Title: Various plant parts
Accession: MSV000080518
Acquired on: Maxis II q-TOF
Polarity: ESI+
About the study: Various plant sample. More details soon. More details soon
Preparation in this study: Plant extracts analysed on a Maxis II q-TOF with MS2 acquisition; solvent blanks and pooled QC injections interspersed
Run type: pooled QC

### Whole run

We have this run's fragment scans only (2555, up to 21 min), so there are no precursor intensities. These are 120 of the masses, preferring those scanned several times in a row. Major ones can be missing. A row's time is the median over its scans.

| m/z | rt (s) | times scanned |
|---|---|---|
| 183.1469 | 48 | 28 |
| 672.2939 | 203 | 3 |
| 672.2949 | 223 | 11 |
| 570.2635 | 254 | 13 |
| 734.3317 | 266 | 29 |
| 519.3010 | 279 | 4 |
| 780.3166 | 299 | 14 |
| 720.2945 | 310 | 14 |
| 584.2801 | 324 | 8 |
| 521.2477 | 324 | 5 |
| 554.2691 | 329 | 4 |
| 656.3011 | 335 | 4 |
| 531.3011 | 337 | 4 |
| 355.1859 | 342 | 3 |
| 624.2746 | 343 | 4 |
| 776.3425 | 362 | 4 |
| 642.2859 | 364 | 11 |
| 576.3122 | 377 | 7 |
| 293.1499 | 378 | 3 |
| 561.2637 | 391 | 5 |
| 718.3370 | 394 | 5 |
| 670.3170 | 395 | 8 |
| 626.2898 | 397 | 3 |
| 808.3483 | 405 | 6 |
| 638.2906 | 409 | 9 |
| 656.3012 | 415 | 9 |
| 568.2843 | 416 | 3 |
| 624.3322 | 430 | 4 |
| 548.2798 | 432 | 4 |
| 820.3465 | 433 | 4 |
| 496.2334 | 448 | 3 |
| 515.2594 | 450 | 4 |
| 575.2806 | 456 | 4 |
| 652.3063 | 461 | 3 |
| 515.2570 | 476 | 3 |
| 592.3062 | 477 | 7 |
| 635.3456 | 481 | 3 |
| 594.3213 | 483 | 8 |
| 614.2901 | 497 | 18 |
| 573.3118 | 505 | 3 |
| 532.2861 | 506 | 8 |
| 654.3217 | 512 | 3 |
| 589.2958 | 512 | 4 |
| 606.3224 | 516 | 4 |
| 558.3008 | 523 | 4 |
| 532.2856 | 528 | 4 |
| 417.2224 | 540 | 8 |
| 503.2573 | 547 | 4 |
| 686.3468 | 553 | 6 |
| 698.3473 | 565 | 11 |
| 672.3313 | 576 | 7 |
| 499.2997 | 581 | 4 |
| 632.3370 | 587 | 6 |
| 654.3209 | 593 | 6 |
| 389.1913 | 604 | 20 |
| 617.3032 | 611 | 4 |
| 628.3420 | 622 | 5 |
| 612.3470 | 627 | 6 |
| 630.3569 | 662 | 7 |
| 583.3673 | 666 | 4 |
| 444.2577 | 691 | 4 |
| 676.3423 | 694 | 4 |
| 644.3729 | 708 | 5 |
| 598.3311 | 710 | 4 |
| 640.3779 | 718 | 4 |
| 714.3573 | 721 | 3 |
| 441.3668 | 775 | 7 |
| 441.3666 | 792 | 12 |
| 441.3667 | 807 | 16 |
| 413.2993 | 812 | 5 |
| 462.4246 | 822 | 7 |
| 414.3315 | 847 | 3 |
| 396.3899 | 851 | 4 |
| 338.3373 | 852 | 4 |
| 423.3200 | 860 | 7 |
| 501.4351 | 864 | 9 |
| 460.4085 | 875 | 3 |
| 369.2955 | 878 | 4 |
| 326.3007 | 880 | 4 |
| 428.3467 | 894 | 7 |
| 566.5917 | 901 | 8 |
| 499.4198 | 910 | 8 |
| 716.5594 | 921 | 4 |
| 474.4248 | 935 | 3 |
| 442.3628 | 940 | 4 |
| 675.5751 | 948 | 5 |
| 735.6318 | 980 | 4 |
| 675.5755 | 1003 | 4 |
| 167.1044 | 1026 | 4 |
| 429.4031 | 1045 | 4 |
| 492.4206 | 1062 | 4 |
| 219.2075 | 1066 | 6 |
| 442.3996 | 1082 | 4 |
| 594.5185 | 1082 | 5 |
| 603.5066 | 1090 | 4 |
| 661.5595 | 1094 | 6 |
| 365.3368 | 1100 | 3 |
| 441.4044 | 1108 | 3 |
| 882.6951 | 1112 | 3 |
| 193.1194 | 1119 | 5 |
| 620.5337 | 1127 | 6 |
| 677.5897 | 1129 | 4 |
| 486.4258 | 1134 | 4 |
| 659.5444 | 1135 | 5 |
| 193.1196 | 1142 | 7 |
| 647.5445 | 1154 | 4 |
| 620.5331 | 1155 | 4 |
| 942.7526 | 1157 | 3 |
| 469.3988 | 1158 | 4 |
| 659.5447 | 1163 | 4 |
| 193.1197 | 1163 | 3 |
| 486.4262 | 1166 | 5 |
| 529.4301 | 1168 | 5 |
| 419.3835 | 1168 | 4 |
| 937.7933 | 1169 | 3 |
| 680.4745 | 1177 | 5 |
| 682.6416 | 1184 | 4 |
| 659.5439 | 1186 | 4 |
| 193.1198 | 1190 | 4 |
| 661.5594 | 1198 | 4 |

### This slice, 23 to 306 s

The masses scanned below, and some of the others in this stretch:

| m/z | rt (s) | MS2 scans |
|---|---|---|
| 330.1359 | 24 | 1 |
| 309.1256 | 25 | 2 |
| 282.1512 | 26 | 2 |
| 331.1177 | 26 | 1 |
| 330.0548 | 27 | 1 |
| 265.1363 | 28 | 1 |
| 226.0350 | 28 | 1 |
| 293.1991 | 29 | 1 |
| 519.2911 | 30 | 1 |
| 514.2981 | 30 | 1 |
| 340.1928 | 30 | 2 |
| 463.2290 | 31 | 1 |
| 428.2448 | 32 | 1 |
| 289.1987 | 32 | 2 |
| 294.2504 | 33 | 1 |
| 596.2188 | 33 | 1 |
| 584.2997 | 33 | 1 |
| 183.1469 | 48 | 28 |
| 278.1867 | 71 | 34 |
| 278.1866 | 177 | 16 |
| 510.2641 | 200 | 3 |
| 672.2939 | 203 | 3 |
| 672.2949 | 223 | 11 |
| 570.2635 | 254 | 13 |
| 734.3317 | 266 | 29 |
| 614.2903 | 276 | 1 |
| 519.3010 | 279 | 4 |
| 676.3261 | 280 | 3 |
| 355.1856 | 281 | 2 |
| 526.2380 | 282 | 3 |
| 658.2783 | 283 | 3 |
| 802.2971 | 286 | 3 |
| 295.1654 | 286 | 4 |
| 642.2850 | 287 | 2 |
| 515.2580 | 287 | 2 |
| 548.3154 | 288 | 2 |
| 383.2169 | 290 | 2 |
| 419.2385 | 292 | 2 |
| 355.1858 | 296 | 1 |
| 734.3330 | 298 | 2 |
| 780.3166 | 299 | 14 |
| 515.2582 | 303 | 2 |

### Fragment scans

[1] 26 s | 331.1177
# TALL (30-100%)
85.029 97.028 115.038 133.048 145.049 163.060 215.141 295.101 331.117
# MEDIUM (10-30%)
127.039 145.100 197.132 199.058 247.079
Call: Low-mass fragments fit 85.029 C4H5O2+. Formula: undetermined. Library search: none.

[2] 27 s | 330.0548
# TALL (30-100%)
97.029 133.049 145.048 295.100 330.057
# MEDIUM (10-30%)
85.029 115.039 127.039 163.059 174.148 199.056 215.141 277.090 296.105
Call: Low-mass fragments fit 85.029 C4H5O2+. Formula: undetermined. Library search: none.

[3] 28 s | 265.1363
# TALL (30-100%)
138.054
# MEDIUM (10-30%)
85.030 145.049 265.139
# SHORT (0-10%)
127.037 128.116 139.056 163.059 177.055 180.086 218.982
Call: Low-mass fragments fit 128.116 C6H14N3+. Formula: undetermined. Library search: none.

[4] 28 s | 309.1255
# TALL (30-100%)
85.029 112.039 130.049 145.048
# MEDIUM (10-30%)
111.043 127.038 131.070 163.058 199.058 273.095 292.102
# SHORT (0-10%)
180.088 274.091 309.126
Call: Tentative composition C11H21N2O8+. A better scan would help confirm this.
Peak formulas, by exact mass: 85.029 C4H5O2+; 111.043 C6H7O2+; 112.039 C5H6NO2+; 127.038 C6H7O3+; 130.049 C5H8NO3+; 131.070 C6H11O3+; 145.048 C6H9O4+; 180.088 C6H14NO5+; 274.091 C11H16NO7+; 292.102 C11H18NO8+; 309.126 precursor

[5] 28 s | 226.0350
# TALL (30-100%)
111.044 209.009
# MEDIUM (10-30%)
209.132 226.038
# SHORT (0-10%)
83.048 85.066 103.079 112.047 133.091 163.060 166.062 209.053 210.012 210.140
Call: Mass differences fit NH3 to 209.009. Formula candidates: C9H8NO6+, score 0.76; C9H9ClN3O2+, score 0.13. Assuming C9H8NO6+: fragments: 209.009 C9H5O6+, 111.044 C6H7O2+. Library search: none.

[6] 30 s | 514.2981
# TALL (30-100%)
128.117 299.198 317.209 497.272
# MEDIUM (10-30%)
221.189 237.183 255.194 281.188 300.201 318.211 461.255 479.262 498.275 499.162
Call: Ion C26H44NO9+, likely [M+NH4]+ of C26H40O9; structure open.
Peak formulas, by exact mass: 221.189 C15H25O+; 237.183 C15H25O2+; 255.194 C15H27O3+; 281.188 C20H25O+; 317.209 C20H29O3+; 461.255 C26H37O7+; 479.262 C26H39O8+; 497.272 C26H41O9+

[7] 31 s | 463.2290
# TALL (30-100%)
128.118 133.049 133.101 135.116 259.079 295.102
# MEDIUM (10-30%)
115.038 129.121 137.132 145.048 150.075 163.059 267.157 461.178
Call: Formula: undetermined. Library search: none.

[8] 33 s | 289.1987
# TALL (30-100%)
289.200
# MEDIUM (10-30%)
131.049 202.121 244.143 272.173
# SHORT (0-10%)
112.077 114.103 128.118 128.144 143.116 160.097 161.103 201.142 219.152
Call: Ion C16H25N4O+, likely [M+H]+ of C16H24N4O; structure open. A better scan would help confirm this.
Chance of each structure for C16H24N4O [M+H]+: CCNC(=N)NCCCCNC(=O)C=Cc1ccccc1 (in silico): 13%; something else: 87%
Peak formulas, by exact mass: 112.077 C6H10NO+; 114.103 C5H12N3+; 128.118 C6H14N3+; 128.144 C8H18N+; 131.049 C9H7O+; 143.116 C7H15N2O+; 202.121 C13H16NO+; 244.143 C14H18N3O+; 272.173 C16H22N3O+; 289.200 precursor

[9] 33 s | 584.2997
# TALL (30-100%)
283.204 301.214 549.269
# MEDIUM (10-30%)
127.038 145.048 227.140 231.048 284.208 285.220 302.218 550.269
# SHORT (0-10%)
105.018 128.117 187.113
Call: Ion C29H46NO11+, likely [M+NH4]+ of C29H42O11; structure open. A better scan would help confirm this.
Peak formulas, by exact mass: 105.018 C3H5O4+; 127.038 C6H7O3+; 145.048 C6H9O4+; 187.113 C13H15O+; 231.048 C9H11O7+; 283.204 C20H27O+; 285.220 C20H29O+; 301.214 C20H29O2+; 549.269 C29H41O10+; 550.269 C28H40NO10+

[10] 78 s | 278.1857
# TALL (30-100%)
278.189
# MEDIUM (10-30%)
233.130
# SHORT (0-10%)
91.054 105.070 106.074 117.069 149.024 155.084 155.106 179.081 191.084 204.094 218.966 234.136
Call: Formula candidates: C15H24N3O2+, score 0.32. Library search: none.

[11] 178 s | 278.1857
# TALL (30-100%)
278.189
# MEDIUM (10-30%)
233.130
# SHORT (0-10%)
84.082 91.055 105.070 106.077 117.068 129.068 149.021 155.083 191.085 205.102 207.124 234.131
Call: Low-mass fragments fit 84.082 C5H10N+. Formula candidates: C15H24N3O2+, score 0.22. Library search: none.

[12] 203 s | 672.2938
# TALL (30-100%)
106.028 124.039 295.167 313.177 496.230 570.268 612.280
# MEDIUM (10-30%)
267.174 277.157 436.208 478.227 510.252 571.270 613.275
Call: Tentative composition C35H46NO12+. A better scan would help confirm this.
Peak formulas, by exact mass: 106.028 C6H4NO+; 124.039 C6H6NO2+; 267.174 C19H23O+; 277.157 C20H21O+; 295.167 C20H23O2+; 313.177 C20H25O3+; 436.208 C26H30NO5+; 496.230 C28H34NO7+; 570.268 C31H40NO9+; 612.280 C33H42NO10+

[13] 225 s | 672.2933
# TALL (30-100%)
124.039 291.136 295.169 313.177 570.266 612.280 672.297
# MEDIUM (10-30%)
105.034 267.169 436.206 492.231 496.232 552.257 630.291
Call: Tentative composition C35H46NO12+. A better scan would help confirm this.
Peak formulas, by exact mass: 105.034 C7H5O+; 124.039 C6H6NO2+; 291.136 C20H19O2+; 295.169 C20H23O2+; 313.177 C20H25O3+; 492.231 C29H34NO6+; 552.257 C31H38NO8+; 570.266 C31H40NO9+; 612.280 C33H42NO10+; 630.291 C33H44NO11+; 672.297 precursor

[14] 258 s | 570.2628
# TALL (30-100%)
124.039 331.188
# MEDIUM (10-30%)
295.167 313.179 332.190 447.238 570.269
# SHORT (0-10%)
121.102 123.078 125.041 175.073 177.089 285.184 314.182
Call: Ion C31H40NO9+, likely [M+H]+ of C31H39NO9; structure open.
Peak formulas, by exact mass: 121.102 C9H13+; 124.039 C6H6NO2+; 175.073 C11H11O2+; 177.089 C11H13O2+; 285.184 C19H25O2+; 295.167 C20H23O2+; 313.179 C20H25O3+; 331.188 C20H27O4+; 447.238 C25H35O7+; 570.269 precursor

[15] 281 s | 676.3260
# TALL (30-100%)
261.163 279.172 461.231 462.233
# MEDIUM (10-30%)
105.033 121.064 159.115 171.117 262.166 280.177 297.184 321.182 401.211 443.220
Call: Ion formula C35H50NO12+; adduct and structure open.
Peak formulas, by exact mass: 105.033 C7H5O+; 121.064 C8H9O+; 159.115 C12H15+; 171.117 C13H15+; 261.163 C20H21+; 279.172 C20H23O+; 297.184 C20H25O2+; 321.182 C22H25O2+

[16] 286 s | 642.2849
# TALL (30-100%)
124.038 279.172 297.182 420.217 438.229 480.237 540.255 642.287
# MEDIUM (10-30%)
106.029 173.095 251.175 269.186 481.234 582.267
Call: Ion C34H44NO11+, likely [M+H]+ of C34H43NO11; structure open. A better scan would help confirm this.
Chance of each structure for C34H43NO11 [M+H]+: C=C1C(OC(C)=O)CC(OC(=O)c2cccnc2)C(C)(C)C=CC(C)C(=O)C2(OC(C)=O)CC(C)C(OC(C)=O)C2C1OC(C)=O: 19%; C=C1CC(OC(C)=O)C(OC(=O)c2cccnc2)C(C)(C)C=CC(C)C(=O)C2(OC(C)=O)CC(C)C(OC(C)=O)C2C1OC(C)=O: 6%; something else: 75%
Peak formulas, by exact mass: 106.029 C6H4NO+; 124.038 C6H6NO2+; 173.095 C12H13O+; 269.186 C19H25O+; 279.172 C20H23O+; 297.182 C20H25O2+; 480.237 C28H34NO6+; 481.234 C32H33O4+; 540.255 C30H38NO8+; 582.267 C32H40NO9+; 642.287 precursor

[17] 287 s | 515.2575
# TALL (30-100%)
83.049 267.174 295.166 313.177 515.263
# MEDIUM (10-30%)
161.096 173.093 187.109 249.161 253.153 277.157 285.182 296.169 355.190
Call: Tentative composition C29H39O8+. Likely class: Prenol lipids.
Peak formulas, by exact mass: 83.049 C5H7O+; 161.096 C11H13O+; 187.109 C13H15O+; 249.161 C19H21+; 267.174 C19H23O+; 277.157 C20H21O+; 285.182 C19H25O2+; 295.166 C20H23O2+; 313.177 C20H25O3+; 355.190 C22H27O4+; 515.263 precursor

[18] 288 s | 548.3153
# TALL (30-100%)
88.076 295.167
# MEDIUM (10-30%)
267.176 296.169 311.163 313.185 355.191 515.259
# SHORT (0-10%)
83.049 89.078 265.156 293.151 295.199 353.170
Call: Low-mass fragments fit 88.076 C4H10NO+. Formula candidates: C29H46N3O5S+, score 0.09. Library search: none.

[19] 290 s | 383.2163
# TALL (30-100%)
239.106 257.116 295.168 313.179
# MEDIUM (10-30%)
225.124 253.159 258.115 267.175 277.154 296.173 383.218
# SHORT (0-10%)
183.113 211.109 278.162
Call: Tentative composition C24H31O4+.
Peak formulas, by exact mass: 211.109 C15H15O+; 225.124 C16H17O+; 239.106 C16H15O2+; 253.159 C18H21O+; 257.116 C16H17O3+; 267.175 C19H23O+; 295.168 C20H23O2+; 313.179 C20H25O3+; 383.218 precursor

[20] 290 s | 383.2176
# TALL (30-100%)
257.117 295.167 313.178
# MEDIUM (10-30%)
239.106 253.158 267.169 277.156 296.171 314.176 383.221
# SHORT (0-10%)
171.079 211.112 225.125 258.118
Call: Tentative composition C24H31O4+.
Peak formulas, by exact mass: 171.079 C12H11O+; 211.112 C15H15O+; 225.125 C16H17O+; 239.106 C16H15O2+; 253.158 C18H21O+; 257.117 C16H17O3+; 277.156 C20H21O+; 295.167 C20H23O2+; 313.178 C20H25O3+; 383.221 precursor

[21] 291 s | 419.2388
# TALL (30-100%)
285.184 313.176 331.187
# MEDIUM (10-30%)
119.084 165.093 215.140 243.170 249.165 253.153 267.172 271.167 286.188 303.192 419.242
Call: Ion C24H35O6+, likely [M+H]+ of C24H34O6; structure open. A better scan would help confirm this.
Peak formulas, by exact mass: 119.084 C9H11+; 215.140 C15H19O+; 267.172 C19H23O+; 271.167 C18H23O2+; 285.184 C19H25O2+; 303.192 C19H27O3+; 313.176 C20H25O3+; 331.187 C20H27O4+; 419.242 precursor

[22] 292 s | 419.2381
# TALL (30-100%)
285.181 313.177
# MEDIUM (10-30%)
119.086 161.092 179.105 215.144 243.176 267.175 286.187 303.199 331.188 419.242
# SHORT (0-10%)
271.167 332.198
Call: Ion C24H35O6+, likely [M+H]+ of C24H34O6; structure open. A better scan would help confirm this.
Peak formulas, by exact mass: 119.086 C9H11+; 179.105 C11H15O2+; 215.144 C15H19O+; 243.176 C17H23O+; 267.175 C19H23O+; 271.167 C18H23O2+; 285.181 C19H25O2+; 313.177 C20H25O3+; 331.188 C20H27O4+; 419.242 precursor

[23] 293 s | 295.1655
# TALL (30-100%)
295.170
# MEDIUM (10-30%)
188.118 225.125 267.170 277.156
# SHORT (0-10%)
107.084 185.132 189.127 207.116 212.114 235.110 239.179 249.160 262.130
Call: Ion formula C20H23O2+; adduct and structure open.
Peak formulas, by exact mass: 107.084 C8H11+; 185.132 C14H17+; 189.127 C13H17O+; 207.116 C16H15+; 225.125 C16H17O+; 235.110 C17H15O+; 239.179 C18H23+; 277.156 C20H21O+; 295.170 precursor

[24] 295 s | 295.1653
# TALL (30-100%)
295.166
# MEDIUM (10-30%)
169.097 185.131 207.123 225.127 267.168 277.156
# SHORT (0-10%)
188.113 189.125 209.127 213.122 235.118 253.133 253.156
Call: Ion formula C20H23O2+; adduct and structure open. A better scan would help confirm this.

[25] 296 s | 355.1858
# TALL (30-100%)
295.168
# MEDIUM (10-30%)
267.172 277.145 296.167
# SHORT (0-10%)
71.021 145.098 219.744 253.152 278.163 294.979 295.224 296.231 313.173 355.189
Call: Tentative composition C22H27O4+. A better scan would help confirm this.
Peak formulas, by exact mass: 267.172 C19H23O+; 277.145 C16H21O4+; 295.168 C20H23O2+; 355.189 precursor

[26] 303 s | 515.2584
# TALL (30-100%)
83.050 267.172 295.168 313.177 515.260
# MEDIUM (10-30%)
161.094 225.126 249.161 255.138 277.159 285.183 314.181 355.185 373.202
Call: Tentative composition C29H39O8+.
Peak formulas, by exact mass: 83.050 C5H7O+; 225.126 C16H17O+; 249.161 C19H21+; 255.138 C17H19O2+; 267.172 C19H23O+; 277.159 C20H21O+; 285.183 C19H25O2+; 295.168 C20H23O2+; 313.177 C20H25O3+; 373.202 C22H29O5+; 515.260 precursor

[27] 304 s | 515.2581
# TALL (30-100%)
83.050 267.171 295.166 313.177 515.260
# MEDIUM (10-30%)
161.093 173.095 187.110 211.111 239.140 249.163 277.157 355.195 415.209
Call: Tentative composition C29H39O8+.
Peak formulas, by exact mass: 83.050 C5H7O+; 173.095 C12H13O+; 187.110 C13H15O+; 211.111 C15H15O+; 239.140 C17H19O+; 249.163 C19H21+; 267.171 C19H23O+; 277.157 C20H21O+; 295.166 C20H23O2+; 313.177 C20H25O3+; 415.209 C24H31O6+; 515.260 precursor

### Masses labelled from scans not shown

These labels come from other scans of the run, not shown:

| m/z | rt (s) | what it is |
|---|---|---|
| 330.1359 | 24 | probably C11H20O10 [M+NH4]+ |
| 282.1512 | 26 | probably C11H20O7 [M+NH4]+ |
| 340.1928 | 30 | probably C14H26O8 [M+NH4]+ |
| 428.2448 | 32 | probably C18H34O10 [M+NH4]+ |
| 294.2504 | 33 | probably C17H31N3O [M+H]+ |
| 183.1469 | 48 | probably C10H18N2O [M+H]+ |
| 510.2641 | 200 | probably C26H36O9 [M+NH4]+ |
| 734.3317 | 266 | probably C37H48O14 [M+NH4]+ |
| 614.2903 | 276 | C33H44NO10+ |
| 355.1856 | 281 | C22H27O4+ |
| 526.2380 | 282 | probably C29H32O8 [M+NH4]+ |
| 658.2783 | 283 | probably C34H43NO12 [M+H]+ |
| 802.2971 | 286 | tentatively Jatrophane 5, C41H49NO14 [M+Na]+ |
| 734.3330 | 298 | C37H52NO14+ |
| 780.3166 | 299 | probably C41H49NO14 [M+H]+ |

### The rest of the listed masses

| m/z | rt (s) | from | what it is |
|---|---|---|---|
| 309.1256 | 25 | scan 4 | tentatively C11H21N2O8+ |
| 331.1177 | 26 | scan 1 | unknown |
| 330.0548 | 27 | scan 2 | unknown |
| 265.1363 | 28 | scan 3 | unknown |
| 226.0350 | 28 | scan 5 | unknown |
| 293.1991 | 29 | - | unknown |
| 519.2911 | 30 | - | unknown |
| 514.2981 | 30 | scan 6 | probably C26H40O9 [M+NH4]+ |
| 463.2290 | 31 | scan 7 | unknown |
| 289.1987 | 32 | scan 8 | probably C16H24N4O [M+H]+ |
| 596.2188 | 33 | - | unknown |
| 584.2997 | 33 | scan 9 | probably C29H42O11 [M+NH4]+ |
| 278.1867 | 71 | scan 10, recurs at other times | unknown (perhaps background, or a peak's tail) |
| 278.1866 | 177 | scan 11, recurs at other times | unknown (perhaps background, or a peak's tail) |
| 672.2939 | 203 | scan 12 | tentatively C35H46NO12+ |
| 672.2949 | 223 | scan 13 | tentatively C35H46NO12+ |
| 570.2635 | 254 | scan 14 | probably C31H39NO9 [M+H]+ |
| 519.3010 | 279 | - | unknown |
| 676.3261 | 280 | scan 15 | C35H50NO12+ |
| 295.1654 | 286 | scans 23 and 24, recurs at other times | C20H23O2+ (perhaps background, or a peak's tail) |
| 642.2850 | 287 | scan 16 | probably C34H43NO11 [M+H]+ |
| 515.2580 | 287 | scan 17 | tentatively C29H39O8+ |
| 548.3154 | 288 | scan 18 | unknown |
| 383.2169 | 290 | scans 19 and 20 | tentatively C24H31O4+ |
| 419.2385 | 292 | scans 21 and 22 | probably C24H34O6 [M+H]+ |
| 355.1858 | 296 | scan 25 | tentatively C22H27O4+ |
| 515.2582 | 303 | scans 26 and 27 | tentatively C29H39O8+ |